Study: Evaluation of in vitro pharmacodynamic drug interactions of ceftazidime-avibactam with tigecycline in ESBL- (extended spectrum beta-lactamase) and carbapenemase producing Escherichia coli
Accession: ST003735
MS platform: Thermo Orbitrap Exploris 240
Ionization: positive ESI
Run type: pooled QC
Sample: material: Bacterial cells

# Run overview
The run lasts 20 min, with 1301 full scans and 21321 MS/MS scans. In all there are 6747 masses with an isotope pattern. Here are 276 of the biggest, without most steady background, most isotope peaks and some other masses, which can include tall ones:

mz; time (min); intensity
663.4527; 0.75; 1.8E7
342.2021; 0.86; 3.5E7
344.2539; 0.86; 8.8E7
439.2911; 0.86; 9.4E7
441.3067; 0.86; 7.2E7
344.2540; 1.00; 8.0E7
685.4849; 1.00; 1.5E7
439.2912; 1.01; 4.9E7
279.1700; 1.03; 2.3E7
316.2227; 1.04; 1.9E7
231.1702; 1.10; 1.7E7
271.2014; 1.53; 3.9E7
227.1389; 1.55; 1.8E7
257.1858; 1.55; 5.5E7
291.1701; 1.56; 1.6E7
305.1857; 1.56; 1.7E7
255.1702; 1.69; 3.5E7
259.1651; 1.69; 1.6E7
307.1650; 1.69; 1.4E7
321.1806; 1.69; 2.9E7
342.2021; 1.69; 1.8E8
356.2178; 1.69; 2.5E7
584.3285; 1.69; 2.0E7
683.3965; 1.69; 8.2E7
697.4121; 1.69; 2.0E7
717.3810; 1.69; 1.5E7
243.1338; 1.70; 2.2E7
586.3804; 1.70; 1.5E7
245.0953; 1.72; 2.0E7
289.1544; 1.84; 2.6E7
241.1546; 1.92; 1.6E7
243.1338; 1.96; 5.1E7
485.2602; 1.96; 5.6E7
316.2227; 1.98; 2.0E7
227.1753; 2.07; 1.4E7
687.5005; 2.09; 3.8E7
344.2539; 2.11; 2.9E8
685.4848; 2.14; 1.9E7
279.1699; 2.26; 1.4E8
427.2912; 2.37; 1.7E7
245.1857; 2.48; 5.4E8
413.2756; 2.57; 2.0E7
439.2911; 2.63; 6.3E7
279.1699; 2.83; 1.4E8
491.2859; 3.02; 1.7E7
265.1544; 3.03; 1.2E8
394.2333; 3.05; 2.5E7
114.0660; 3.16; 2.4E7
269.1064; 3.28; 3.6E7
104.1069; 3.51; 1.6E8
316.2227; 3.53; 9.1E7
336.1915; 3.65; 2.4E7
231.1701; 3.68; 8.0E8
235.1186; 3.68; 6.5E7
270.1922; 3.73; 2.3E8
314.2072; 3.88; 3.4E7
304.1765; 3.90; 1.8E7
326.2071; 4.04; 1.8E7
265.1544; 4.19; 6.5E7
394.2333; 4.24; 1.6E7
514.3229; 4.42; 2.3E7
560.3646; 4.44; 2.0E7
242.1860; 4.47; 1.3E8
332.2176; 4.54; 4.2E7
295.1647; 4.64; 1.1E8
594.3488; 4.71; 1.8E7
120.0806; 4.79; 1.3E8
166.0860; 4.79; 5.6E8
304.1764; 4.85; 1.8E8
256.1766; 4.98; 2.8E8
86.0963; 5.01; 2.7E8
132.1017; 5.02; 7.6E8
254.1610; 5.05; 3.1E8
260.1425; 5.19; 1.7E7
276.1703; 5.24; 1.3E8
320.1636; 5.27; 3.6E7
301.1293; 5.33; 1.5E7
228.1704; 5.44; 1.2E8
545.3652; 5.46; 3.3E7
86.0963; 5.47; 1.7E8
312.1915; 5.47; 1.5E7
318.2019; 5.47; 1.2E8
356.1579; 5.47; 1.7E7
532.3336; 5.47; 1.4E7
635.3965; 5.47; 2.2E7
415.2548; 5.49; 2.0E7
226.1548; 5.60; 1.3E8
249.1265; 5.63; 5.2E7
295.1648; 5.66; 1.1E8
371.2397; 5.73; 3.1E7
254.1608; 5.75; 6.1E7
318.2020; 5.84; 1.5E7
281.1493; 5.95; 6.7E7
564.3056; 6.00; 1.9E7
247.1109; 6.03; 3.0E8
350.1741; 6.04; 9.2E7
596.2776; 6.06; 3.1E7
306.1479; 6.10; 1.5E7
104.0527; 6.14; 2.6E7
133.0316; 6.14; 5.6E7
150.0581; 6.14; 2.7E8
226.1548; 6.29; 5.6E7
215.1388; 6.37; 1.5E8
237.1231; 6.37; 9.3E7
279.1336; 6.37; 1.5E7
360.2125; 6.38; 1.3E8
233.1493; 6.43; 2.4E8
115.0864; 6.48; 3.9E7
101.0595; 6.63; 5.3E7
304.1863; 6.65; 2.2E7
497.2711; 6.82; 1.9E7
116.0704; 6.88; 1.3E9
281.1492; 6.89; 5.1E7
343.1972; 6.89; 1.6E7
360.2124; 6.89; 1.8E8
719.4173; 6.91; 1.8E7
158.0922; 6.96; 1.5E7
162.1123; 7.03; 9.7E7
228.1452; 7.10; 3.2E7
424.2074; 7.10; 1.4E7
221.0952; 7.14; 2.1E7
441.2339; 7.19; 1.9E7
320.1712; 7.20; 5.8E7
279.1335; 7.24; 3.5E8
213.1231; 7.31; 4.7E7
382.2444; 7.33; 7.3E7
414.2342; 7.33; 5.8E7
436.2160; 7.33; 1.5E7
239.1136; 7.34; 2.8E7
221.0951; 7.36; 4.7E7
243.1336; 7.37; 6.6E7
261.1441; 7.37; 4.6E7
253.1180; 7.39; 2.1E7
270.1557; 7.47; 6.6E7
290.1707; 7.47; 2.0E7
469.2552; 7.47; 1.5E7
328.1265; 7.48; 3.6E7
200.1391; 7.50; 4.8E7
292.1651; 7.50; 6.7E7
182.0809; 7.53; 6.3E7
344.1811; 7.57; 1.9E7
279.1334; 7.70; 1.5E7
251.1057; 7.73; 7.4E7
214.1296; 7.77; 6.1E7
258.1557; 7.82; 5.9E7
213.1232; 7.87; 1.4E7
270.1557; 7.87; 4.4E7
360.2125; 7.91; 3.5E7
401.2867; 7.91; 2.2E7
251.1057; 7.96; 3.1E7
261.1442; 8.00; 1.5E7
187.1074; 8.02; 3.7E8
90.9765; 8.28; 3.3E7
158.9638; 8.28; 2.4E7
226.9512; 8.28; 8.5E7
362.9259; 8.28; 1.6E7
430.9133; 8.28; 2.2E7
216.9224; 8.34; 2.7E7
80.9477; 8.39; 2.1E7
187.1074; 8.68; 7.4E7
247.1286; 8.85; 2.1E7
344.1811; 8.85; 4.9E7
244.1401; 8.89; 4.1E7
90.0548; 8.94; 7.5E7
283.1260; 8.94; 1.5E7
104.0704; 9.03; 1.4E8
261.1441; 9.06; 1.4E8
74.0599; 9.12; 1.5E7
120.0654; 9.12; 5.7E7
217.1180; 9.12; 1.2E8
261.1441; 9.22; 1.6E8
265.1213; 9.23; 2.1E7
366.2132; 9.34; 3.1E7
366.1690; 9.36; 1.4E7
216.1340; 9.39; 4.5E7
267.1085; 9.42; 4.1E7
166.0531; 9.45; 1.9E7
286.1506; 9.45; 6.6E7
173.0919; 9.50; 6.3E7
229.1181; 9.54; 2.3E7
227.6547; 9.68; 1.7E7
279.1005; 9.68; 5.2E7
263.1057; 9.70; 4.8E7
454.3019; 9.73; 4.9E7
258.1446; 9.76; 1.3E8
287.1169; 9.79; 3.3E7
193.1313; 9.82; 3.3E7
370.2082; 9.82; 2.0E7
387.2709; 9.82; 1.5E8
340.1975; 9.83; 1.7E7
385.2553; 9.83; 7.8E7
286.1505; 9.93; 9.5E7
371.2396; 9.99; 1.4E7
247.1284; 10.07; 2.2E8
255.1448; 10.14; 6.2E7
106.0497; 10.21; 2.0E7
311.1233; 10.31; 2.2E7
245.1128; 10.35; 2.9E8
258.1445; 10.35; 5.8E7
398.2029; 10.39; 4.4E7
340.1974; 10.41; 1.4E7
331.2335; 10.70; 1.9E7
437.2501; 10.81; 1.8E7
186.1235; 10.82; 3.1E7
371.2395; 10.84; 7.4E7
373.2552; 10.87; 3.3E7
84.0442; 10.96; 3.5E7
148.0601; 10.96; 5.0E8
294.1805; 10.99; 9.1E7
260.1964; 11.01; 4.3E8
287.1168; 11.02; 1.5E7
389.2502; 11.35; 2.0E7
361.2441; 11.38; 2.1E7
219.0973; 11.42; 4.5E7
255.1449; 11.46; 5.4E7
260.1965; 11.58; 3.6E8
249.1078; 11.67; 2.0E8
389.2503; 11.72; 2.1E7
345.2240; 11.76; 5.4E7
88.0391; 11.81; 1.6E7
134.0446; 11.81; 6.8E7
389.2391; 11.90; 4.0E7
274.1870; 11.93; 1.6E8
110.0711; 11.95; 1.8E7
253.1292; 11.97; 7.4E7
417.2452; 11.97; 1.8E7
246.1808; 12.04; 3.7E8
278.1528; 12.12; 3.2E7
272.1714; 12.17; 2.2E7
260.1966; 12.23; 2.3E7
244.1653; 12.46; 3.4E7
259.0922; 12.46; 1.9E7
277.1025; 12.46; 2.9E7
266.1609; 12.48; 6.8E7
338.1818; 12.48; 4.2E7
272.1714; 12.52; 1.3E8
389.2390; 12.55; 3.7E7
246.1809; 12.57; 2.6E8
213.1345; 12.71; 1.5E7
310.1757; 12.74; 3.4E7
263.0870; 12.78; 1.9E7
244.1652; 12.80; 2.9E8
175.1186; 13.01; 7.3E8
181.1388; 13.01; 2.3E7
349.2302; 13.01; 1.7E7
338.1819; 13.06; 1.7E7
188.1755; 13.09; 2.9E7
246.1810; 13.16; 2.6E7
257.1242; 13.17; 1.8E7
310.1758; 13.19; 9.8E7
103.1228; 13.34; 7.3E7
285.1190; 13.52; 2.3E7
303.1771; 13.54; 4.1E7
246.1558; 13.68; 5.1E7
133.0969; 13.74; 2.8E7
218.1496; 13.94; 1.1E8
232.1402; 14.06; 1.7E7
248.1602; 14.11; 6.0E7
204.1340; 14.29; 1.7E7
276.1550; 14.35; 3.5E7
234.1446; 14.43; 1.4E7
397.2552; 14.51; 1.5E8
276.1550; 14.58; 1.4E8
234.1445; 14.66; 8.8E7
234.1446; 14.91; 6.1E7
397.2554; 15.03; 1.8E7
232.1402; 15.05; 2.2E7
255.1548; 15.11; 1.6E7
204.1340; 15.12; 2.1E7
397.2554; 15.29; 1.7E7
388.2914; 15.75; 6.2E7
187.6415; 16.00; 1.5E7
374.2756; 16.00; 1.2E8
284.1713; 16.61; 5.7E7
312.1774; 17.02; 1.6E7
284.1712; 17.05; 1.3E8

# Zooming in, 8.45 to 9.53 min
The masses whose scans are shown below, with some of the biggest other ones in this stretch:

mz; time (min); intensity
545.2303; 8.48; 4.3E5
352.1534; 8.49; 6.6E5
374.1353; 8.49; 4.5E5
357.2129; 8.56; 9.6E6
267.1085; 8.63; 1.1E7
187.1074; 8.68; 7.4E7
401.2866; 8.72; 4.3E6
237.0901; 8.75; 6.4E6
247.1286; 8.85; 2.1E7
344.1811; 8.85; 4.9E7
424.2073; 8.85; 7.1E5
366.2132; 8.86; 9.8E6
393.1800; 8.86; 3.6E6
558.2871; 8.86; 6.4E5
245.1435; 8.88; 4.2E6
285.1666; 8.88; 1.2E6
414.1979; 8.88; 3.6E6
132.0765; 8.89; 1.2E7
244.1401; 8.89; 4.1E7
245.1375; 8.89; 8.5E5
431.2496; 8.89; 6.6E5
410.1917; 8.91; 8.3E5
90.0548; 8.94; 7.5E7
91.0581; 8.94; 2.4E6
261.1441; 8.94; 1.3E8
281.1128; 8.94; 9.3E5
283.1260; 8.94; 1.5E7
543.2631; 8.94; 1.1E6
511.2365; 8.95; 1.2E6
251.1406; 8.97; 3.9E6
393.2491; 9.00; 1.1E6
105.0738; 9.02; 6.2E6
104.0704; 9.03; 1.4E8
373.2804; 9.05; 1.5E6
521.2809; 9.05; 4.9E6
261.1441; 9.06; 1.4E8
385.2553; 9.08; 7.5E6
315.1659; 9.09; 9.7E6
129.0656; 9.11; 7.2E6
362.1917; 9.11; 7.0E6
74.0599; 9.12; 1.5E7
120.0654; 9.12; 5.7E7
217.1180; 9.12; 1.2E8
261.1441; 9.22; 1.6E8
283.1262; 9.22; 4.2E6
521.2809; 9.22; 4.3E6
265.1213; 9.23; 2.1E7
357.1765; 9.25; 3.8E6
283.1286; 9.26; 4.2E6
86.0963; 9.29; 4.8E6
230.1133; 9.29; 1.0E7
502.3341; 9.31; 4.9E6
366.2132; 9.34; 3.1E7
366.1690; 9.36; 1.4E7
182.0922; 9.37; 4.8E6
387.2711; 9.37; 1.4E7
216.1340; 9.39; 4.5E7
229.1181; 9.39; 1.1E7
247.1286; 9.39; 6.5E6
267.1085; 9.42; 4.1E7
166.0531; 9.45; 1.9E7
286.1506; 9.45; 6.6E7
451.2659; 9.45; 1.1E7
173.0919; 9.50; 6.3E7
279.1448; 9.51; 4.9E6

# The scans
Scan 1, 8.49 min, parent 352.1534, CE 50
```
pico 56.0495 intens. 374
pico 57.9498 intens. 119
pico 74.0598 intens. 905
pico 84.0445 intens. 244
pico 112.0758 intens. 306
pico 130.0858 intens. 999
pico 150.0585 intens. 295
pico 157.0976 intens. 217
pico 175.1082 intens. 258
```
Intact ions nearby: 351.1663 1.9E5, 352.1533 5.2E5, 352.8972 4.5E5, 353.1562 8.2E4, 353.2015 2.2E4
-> Tentatively Thr-Thr-Met, CSCCC(NC(=O)C(NC(=O)C(N)C(C)O)C(C)O)C(=O)O or a related isomer (C13H25N3O6S, [M+H]+).
Candidates for C13H25N3O6S [M+H]+, with the chance of each:
  Thr-Thr-Met, CSCCC(NC(=O)C(NC(=O)C(N)C(C)O)C(C)O)C(=O)O: 32%
  none of these: 68%
Fragment ions:
  175.1082: C7H15N2O3+
  157.0976: C7H13N2O2+
  150.0585: C5H12NO2S+
  130.0858: C6H12NO2+
  112.0758: C6H10NO+
  84.0445: C4H6NO+
  74.0598: C3H8NO+
  56.0495: C3H6N+

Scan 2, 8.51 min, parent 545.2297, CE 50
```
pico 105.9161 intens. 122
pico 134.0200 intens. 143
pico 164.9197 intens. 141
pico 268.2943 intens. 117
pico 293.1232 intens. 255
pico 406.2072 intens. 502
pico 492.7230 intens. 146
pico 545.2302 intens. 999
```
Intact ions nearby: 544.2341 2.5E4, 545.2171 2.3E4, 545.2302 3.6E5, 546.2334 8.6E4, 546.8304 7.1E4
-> No formula scored well. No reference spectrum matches.

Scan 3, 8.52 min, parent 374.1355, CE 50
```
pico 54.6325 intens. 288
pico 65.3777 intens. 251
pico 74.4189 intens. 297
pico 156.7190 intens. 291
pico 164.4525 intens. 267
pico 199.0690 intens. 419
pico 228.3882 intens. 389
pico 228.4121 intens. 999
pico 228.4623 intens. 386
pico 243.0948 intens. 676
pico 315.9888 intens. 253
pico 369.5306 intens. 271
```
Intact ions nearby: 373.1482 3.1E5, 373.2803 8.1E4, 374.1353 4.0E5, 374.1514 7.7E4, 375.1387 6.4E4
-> Comes out with scan 1, and the two masses fit one molecule, C13H25N3O6S, as [M+H]+ there and [M+Na]+ here. The ion is then C13H25N3NaO6S+.

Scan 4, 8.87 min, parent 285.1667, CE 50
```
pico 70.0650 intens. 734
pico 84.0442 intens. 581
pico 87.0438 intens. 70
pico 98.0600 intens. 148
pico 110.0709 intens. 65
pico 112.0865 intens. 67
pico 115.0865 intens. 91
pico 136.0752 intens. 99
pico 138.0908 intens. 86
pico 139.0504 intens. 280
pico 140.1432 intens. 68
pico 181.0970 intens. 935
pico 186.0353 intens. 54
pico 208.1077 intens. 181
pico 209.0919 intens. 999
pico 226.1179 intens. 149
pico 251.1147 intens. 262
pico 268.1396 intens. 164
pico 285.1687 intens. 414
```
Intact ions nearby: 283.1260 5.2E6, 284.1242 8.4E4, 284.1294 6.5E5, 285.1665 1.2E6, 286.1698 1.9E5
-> C11H21N6O3+; most likely C11H20N6O3 as [M+H]+. No structure assigned.
Candidates for C11H20N6O3 [M+H]+, with the chance of each:
  N=C(N)NCCCC1NC(=O)C(CCC(N)=O)NC1=O (in silico): 14%
  none of these: 86%
Fragment ions:
  285.1687: precursor
  268.1396: C11H18N5O3+ (NH3 lost)
  226.1179: C10H16N3O3+ (CH5N3 lost)
  208.1077: C10H14N3O2+ (CH7N3O lost)
  181.0970: C9H13N2O2+
  139.0504: C6H7N2O2+
  138.0908: C8H12NO+
  136.0752: C8H10NO+
  115.0865: C5H11N2O+
  112.0865: C5H10N3+
  110.0709: C5H8N3+
  98.0600: C5H8NO+
  87.0438: C4H7O2+
  84.0442: C4H6NO+
  70.0650: C4H8N+

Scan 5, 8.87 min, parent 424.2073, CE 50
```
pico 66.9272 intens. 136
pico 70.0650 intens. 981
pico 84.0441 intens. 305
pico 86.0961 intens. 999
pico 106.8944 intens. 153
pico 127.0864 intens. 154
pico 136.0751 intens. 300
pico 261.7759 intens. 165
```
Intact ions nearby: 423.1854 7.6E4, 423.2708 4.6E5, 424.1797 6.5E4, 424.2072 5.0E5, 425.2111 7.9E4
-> Tentatively Leu-Tyr-Glu, CC(C)CC(N)C(=O)NC(Cc1ccc(O)cc1)C(=O)NC(CCC(=O)O)C(=O)O or a related isomer (C20H29N3O7, [M+H]+).
Fragment ions:
  136.0751: C8H10NO+
  127.0864: C6H11N2O+
  86.0961: C5H12N+
  84.0441: C4H6NO+
  70.0650: C4H8N+

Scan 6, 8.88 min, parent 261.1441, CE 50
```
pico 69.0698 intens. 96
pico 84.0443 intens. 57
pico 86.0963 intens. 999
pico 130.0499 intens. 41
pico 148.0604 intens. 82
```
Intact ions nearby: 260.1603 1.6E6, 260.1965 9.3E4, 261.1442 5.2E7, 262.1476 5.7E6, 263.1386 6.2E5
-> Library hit: Leu-Glu; C11H20N2O5; [M+H]+; CC(C)CC(N)C(=O)NC(CCC(=O)O)C(=O)O. Could also be Isoleucylglutamate (CCC(C)C(N)C(=O)NC(CCC(=O)O)C(=O)O).
Fragment ions:
  148.0604: C5H10NO4+
  130.0499: C5H8NO3+
  86.0963: C5H12N+
  84.0443: C4H6NO+
  69.0698: C5H9+

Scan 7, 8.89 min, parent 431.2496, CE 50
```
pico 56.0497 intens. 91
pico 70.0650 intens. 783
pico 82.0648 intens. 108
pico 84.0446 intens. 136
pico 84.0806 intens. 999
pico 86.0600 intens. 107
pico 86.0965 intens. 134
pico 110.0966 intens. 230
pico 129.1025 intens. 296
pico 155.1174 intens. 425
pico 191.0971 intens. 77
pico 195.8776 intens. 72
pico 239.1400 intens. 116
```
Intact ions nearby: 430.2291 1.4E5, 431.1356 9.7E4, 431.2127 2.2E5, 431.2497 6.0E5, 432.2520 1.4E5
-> Tentative composition C19H35N4O7+.
Fragment ions:
  155.1174: C8H15N2O+
  129.1025: C6H13N2O+
  110.0966: C7H12N+
  86.0965: C5H12N+
  86.0600: C4H8NO+
  84.0806: C5H10N+
  84.0446: C4H6NO+
  82.0648: C5H8N+
  70.0650: C4H8N+
  56.0497: C3H6N+

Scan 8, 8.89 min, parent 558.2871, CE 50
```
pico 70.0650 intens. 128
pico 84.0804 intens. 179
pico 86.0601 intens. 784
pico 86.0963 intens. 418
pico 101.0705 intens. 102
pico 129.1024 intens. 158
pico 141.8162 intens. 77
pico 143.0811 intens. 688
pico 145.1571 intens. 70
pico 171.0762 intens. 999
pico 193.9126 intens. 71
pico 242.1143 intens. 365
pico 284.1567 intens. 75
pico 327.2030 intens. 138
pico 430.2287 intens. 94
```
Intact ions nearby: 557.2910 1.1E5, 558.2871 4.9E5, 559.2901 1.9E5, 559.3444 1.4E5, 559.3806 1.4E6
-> Tentative composition C23H40N7O9+.
Fragment ions:
  430.2287: C18H32N5O7+
  327.2030: C15H27N4O4+
  284.1567: C8H22N5O6+
  171.0762: C7H11N2O3+
  143.0811: C6H11N2O2+
  129.1024: C6H13N2O+
  101.0705: C4H9N2O+
  86.0963: C5H12N+
  86.0601: C4H8NO+
  84.0804: C5H10N+
  70.0650: C4H8N+

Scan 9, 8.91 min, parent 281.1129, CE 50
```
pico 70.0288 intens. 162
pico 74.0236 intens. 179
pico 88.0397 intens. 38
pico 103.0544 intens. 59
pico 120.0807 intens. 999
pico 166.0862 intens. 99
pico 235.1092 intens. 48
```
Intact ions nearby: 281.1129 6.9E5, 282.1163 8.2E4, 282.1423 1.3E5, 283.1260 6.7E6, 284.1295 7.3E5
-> Tentatively beta-aspartyl-phenylalanine, NC(CC(=O)NC(Cc1ccccc1)C(=O)O)C(=O)O (C13H16N2O5, [M+H]+).
Candidates for C13H16N2O5 [M+H]+, with the chance of each:
  beta-aspartyl-phenylalanine, NC(CC(=O)NC(Cc1ccccc1)C(=O)O)C(=O)O: 52%
  Asp-Phe, NC(CC(=O)O)C(=O)NC(Cc1ccccc1)C(=O)O: 6%
  none of these: 42%
Fragment ions:
  166.0862: C9H12NO2+
  120.0807: C8H10N+
  103.0544: C8H7+
  74.0236: C2H4NO2+
  70.0288: C3H4NO+

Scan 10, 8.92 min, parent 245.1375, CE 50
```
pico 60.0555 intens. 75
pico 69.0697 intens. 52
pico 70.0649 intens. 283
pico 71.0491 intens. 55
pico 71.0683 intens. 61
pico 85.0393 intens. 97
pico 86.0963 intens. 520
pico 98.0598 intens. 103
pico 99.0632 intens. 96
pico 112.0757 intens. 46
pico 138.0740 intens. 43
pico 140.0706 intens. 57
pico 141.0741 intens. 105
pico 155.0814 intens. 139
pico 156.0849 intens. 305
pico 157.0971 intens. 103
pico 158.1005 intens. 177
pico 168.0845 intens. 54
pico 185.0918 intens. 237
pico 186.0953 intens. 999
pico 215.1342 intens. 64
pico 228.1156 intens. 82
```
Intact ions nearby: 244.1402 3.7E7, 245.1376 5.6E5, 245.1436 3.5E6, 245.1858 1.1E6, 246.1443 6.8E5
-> Likely magnesium adduct ion: MgC12H19N3O+. The spectrum may be mixed.

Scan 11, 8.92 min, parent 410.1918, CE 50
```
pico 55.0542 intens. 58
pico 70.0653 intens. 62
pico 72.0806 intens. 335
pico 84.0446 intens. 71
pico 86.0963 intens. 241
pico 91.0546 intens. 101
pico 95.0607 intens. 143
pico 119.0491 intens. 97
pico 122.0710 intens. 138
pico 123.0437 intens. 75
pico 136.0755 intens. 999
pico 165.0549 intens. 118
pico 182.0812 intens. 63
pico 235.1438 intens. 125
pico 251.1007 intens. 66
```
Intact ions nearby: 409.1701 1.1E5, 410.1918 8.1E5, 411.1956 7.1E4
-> Tentatively Tyr-Leu-Asp, CC(C)CC(NC(=O)C(N)Cc1ccc(O)cc1)C(=O)NC(CC(=O)O)C(=O)O or a related isomer (C19H27N3O7, [M+H]+).
Fragment ions:
  235.1438: C13H19N2O2+
  182.0812: C9H12NO3+
  165.0549: C9H9O3+
  136.0755: C8H10NO+
  123.0437: C7H7O2+
  122.0710: C6H8N3+
  119.0491: C8H7O+
  95.0607: C5H7N2+
  91.0546: C7H7+
  86.0963: C5H12N+
  84.0446: C4H6NO+
  72.0806: C4H10N+
  70.0653: C4H8N+
  55.0542: C4H7+

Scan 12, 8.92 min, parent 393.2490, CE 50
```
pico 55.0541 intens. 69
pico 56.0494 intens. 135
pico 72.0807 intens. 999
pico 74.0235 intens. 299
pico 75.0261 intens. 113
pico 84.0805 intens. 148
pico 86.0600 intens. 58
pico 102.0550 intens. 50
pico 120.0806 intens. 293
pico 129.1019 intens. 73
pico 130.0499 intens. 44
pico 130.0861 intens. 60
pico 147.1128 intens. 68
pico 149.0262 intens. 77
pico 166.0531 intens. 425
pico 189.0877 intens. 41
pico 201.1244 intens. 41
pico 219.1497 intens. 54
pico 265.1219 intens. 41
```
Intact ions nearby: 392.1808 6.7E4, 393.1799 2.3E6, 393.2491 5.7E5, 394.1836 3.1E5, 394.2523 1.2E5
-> C20H33N4O4+; most likely C20H32N4O4 as [M+H]+. No structure assigned. Likely class: Polypeptides. The spectrum may be mixed.
Candidates for C20H32N4O4 [M+H]+, with the chance of each:
  valylphenylalanyllysine, CC(C)C(N)C(=O)NC(Cc1ccccc1)C(=O)NC(CCCCN)C(=O)O: 10%
  phenylalanylvalyllysine, CC(C)C(NC(=O)C(N)Cc1ccccc1)C(=O)NC(CCCCN)C(=O)O: 5%
  none of these: 85%
Fragment ions:
  219.1497: C13H19N2O+
  189.0877: C7H13N2O4+
  166.0531: C11H6N2+•
  147.1128: C6H15N2O2+
  130.0861: C6H12NO2+
  130.0499: C5H8NO3+
  129.1019: C6H13N2O+
  120.0806: C8H10N+
  102.0550: C4H8NO2+
  86.0600: C4H8NO+
  84.0805: C5H10N+
  74.0235: C2H4NO2+
  72.0807: C4H10N+
  56.0494: C3H6N+
  55.0541: C4H7+

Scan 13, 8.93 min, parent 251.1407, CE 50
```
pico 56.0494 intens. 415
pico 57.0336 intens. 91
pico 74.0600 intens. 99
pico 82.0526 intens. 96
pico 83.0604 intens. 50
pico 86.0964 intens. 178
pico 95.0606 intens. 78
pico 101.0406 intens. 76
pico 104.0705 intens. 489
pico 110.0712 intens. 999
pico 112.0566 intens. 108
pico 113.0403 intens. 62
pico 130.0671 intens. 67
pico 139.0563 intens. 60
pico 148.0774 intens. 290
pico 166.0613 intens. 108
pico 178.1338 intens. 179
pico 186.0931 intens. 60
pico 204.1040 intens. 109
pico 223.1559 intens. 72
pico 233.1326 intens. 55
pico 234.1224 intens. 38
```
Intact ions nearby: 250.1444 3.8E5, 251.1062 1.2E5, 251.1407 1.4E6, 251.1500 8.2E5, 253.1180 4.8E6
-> Fragments with one fitting formula: 104.0705 C4H10NO2+, 95.0606 C5H7N2+, 86.0964 C5H12N+, 74.0600 C3H8NO+, 57.0336 C3H5O+, 56.0494 C3H6N+. No formula scored well. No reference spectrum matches.

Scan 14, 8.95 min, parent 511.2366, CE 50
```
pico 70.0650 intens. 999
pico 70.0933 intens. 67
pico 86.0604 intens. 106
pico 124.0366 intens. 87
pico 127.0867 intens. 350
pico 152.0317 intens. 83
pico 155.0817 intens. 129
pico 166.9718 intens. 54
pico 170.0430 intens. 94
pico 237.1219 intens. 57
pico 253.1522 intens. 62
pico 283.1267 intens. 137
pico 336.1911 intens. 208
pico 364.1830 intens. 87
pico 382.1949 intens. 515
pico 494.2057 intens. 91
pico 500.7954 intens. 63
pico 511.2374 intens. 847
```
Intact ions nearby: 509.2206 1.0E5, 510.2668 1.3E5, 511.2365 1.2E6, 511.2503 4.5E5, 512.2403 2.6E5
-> C21H36N4NaO9+; most likely C21H36N4O9 as [M+Na]+. No structure assigned.
Fragment ions:
  511.2374: precursor
  382.1949: C16H29N3NaO6+
  364.1830: C16H27N3NaO5+
  336.1911: C17H26N3O4+
  283.1267: C11H20N2NaO5+
  253.1522: C11H22N2NaO3+
  170.0430: C5H9NNaO4+
  155.0817: C7H11N2O2+
  152.0317: C5H7NNaO3+
  127.0867: C6H11N2O+
  124.0366: C4H7NNaO2+
  86.0604: C4H8NO+
  70.0650: C4H8N+

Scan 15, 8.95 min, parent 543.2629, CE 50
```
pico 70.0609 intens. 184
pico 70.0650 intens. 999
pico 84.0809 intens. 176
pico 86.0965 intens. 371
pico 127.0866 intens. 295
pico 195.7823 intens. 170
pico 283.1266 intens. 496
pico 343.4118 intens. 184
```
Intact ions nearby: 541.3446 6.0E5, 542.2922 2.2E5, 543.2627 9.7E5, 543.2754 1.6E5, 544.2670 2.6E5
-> Appears at about the same time as scan 6, and the two masses fit one molecule, C11H20N2O5, as [M+H]+ there and [2M+Na]+ here. Likely Leu-Glu, CC(C)CC(N)C(=O)NC(CCC(=O)O)C(=O)O or a close isomer (C11H20N2O5, [2M+Na]+). Likely class: Carboxylic acids and derivatives. This ion alone may not settle the call.
Fragment ions:
  283.1266: C11H20N2NaO5+
  127.0866: C6H11N2O+
  86.0965: C5H12N+
  84.0809: C5H10N+
  70.0650: C4H8N+

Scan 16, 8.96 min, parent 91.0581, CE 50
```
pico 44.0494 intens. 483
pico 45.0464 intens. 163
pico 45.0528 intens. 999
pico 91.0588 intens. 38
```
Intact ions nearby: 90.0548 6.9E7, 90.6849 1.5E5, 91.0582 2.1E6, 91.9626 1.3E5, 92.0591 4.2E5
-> The ion is C3H8NO2+. The selected precursor is its M+1 isotope peak.

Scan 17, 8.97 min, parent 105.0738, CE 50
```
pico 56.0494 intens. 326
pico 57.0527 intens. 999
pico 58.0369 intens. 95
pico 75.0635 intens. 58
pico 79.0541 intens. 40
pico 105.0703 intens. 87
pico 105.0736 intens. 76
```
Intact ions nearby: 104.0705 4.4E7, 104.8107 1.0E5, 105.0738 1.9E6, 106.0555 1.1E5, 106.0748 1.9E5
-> The ion is C4H10NO2+. The selected precursor is its M+1 isotope peak.

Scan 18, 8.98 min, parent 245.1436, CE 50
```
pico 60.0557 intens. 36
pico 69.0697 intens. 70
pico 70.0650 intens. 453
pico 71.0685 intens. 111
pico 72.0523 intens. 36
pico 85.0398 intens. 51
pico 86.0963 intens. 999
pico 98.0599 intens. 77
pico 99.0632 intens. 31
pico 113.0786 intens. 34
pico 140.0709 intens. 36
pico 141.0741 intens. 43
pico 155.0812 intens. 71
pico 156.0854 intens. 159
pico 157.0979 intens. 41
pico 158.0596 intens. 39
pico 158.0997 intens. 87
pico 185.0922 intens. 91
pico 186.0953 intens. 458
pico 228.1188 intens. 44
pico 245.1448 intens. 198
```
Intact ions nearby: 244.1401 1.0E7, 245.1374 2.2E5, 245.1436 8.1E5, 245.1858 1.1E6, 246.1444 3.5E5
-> C9H18N5O3+; most likely C9H17N5O3 as [M+H]+. No structure assigned. The selected precursor is its M+1 isotope peak. The spectrum may be mixed.

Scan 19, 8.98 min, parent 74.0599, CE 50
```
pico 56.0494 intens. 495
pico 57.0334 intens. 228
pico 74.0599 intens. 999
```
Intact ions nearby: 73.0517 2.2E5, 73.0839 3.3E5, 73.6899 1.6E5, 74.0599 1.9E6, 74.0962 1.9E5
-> C3H8NO+; most likely C3H7NO as [M+H]+. No structure assigned.
Candidates for C3H7NO [M+H]+, with the chance of each:
  Aminoacetone, CC(=O)CN: 22%
  Propanamide, CCC(N)=O: 9%
  2-aminoprop-2-en-1-ol, C=C(N)CO: 3%
  none of these: 66%
Fragment ions:
  74.0599: precursor
  57.0334: C3H5O+ (NH3 lost)
  56.0494: C3H6N+ (H2O lost)

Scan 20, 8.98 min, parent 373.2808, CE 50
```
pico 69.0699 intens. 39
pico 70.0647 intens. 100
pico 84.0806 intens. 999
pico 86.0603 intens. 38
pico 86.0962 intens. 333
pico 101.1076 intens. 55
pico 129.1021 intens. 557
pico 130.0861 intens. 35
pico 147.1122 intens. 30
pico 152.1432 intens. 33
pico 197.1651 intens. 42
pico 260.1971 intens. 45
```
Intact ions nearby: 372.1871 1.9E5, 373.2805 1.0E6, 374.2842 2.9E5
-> Tentatively Leu-Lys-Leu, CC(C)CC(N)C(=O)NC(CCCCN)C(=O)NC(CC(C)C)C(=O)O or a related isomer (C18H36N4O4, [M+H]+). Likely class: Polypeptides.
Fragment ions:
  260.1971: C12H26N3O3+
  197.1651: C11H21N2O+
  129.1021: C6H13N2O+
  101.1076: C5H13N2+
  86.0962: C5H12N+
  84.0806: C5H10N+
  70.0647: C4H8N+

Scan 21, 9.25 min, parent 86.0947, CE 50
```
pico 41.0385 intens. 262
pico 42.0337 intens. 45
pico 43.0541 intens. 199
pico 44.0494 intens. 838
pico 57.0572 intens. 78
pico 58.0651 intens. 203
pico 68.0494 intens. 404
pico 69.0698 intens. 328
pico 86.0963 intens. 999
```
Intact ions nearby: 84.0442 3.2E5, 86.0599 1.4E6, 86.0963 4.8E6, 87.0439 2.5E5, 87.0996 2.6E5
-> C5H12N+; most likely C5H11N as [M+H]+. No structure assigned.
Fragment ions:
  86.0963: precursor
  69.0698: C5H9+ (NH3 lost)
  58.0651: C3H8N+ (C2H4 lost)
  44.0494: C2H6N+ (C3H6 lost)
  43.0541: C3H7+ (C2H5N lost)
  42.0337: C2H4N+ (C3H8 lost)
  41.0385: C3H5+ (C2H7N lost)

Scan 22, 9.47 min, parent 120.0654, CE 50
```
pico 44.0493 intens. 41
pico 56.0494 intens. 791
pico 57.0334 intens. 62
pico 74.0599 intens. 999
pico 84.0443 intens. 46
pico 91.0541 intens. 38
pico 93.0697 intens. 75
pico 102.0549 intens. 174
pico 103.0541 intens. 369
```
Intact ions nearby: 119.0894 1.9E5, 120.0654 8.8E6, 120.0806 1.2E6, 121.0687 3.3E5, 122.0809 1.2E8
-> C4H10NO3+; most likely C4H9NO3 as [M+H]+. No structure assigned. Likely class: Carboxylic acids and derivatives.
Candidates for C4H9NO3 [M+H]+, with the chance of each:
  threonine, CC(O)C(N)C(=O)O: 16%
  none of these: 84%
Fragment ions:
  102.0549: C4H8NO2+ (H2O lost)
  84.0443: C4H6NO+ (2 H2O lost)
  74.0599: C3H8NO+ (CH2O2 lost)
  57.0334: C3H5O+ (CH5NO2 lost)
  56.0494: C3H6N+ (CH2O2 + H2O lost)
  44.0493: C2H6N+ (C2H4O3 lost)

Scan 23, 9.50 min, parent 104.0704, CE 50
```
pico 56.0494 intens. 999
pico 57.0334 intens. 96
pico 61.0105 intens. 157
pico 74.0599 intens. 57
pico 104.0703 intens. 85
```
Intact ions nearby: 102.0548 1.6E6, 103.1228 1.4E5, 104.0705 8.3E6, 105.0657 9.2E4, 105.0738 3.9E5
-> The ion is C4H10NO2+.
Fragment ions:
  104.0703: precursor
  74.0599: C3H8NO+ (CH2O lost)
  57.0334: C3H5O+ (CH5NO lost)
  56.0494: C3H6N+ (CH4O2 lost)

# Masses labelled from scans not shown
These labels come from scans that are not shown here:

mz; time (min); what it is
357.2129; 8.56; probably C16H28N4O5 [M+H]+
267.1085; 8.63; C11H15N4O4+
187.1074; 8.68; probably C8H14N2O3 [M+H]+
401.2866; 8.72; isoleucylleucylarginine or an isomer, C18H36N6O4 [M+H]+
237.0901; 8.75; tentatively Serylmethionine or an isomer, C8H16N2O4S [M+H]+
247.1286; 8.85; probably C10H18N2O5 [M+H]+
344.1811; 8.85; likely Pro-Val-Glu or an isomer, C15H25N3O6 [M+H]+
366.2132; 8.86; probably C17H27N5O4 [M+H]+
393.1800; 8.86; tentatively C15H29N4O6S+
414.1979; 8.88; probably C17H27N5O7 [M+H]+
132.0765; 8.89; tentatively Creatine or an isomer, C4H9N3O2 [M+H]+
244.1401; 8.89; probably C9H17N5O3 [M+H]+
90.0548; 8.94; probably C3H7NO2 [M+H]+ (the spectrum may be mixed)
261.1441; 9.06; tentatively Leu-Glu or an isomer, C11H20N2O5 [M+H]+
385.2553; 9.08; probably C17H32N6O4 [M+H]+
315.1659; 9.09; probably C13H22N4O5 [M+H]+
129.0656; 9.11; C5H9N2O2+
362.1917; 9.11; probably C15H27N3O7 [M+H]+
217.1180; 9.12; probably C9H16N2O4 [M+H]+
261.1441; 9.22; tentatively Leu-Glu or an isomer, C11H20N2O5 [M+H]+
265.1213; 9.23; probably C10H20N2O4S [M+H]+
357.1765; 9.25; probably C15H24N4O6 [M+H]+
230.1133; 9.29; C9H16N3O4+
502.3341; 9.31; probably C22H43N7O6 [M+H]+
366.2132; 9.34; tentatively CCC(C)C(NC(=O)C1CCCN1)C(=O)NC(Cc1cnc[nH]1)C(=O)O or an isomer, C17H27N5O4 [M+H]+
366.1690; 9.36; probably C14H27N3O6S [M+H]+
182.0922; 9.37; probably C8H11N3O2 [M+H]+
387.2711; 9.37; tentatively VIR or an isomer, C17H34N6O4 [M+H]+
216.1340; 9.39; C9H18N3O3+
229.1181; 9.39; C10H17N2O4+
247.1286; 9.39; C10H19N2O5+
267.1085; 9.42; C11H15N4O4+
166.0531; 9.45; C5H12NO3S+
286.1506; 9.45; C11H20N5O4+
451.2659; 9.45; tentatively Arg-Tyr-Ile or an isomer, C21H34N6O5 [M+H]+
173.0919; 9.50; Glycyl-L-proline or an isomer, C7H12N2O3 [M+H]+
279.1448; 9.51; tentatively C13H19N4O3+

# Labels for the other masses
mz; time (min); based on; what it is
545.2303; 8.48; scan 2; not assigned
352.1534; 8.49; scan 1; tentatively Thr-Thr-Met or an isomer, C13H25N3O6S [M+H]+
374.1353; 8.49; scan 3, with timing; probably [M+Na]+ of the molecule that gives 352.1534 (tentatively Thr-Thr-Met or an isomer)
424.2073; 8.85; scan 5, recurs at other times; tentatively Leu-Tyr-Glu or an isomer, C20H29N3O7 [M+H]+ (perhaps background, or a peak's tail)
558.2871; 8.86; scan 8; tentatively C23H40N7O9+
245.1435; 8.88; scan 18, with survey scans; probably an isotope peak of 244.1401
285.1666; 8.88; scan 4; probably C11H20N6O3 [M+H]+
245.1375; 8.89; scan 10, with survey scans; probably an isotope peak of 244.1401
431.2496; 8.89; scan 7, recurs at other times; tentatively C19H35N4O7+ (perhaps background, or a peak's tail)
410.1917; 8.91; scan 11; tentatively Tyr-Leu-Asp or an isomer, C19H27N3O7 [M+H]+
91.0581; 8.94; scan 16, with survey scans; probably an isotope peak of 90.0548
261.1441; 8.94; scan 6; putatively Leu-Glu or an isomer, C11H20N2O5 [M+H]+
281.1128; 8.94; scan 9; tentatively beta-aspartyl-phenylalanine, C13H16N2O5 [M+H]+
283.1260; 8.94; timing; probably [M+Na]+ of the molecule that gives 261.1441 (putatively Leu-Glu or an isomer)
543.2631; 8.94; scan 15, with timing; probably [2M+Na]+ of the molecule that gives 261.1441 (putatively Leu-Glu or an isomer)
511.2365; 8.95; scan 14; probably C21H36N4O9 [M+Na]+
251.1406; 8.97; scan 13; not assigned
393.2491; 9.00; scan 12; probably C20H32N4O4 [M+H]+ (the spectrum may be mixed)
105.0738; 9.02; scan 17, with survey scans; probably an isotope peak of 104.0704
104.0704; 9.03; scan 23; C4H10NO2+
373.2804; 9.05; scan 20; tentatively Leu-Lys-Leu or an isomer, C18H36N4O4 [M+H]+
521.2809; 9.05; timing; probably [2M+H]+ of the molecule that gives 261.1441 (tentatively Leu-Glu or an isomer)
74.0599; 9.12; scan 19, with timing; C3H8NO+, probably an in-source fragment of the molecule that gives 120.0654 (C4H9NO3)
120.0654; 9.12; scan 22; probably C4H9NO3 [M+H]+
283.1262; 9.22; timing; probably [M+Na]+ of the molecule that gives 261.1441 (tentatively Leu-Glu or an isomer)
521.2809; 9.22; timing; probably [2M+H]+ of the molecule that gives 261.1441 (tentatively Leu-Glu or an isomer)
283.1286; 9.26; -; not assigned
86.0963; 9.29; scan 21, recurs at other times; probably C5H11N [M+H]+ (perhaps background, or a peak's tail)

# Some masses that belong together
- At 8.49 min, 2 masses probably come from one molecule, tentatively Thr-Thr-Met or an isomer (C13H25N3O6S): 352.1534 [M+H]+ and 374.1353 [M+Na]+.
- At 8.94 min, 3 masses probably come from one molecule, putatively Leu-Glu or an isomer (C11H20N2O5): 261.1441 [M+H]+, 283.1260 [M+Na]+ and 543.2631 [2M+Na]+.
- At 9.06 min, 2 masses probably come from one molecule, tentatively Leu-Glu or an isomer (C11H20N2O5): 261.1441 [M+H]+ and 521.2809 [2M+H]+.
- At 9.12 min, 2 masses probably come from one molecule, C4H9NO3: 120.0654 [M+H]+ and 74.0599 fragment.
- At 9.22 min, 3 masses probably come from one molecule, tentatively Leu-Glu or an isomer (C11H20N2O5): 261.1441 [M+H]+, 283.1262 [M+Na]+ and 521.2809 [2M+H]+.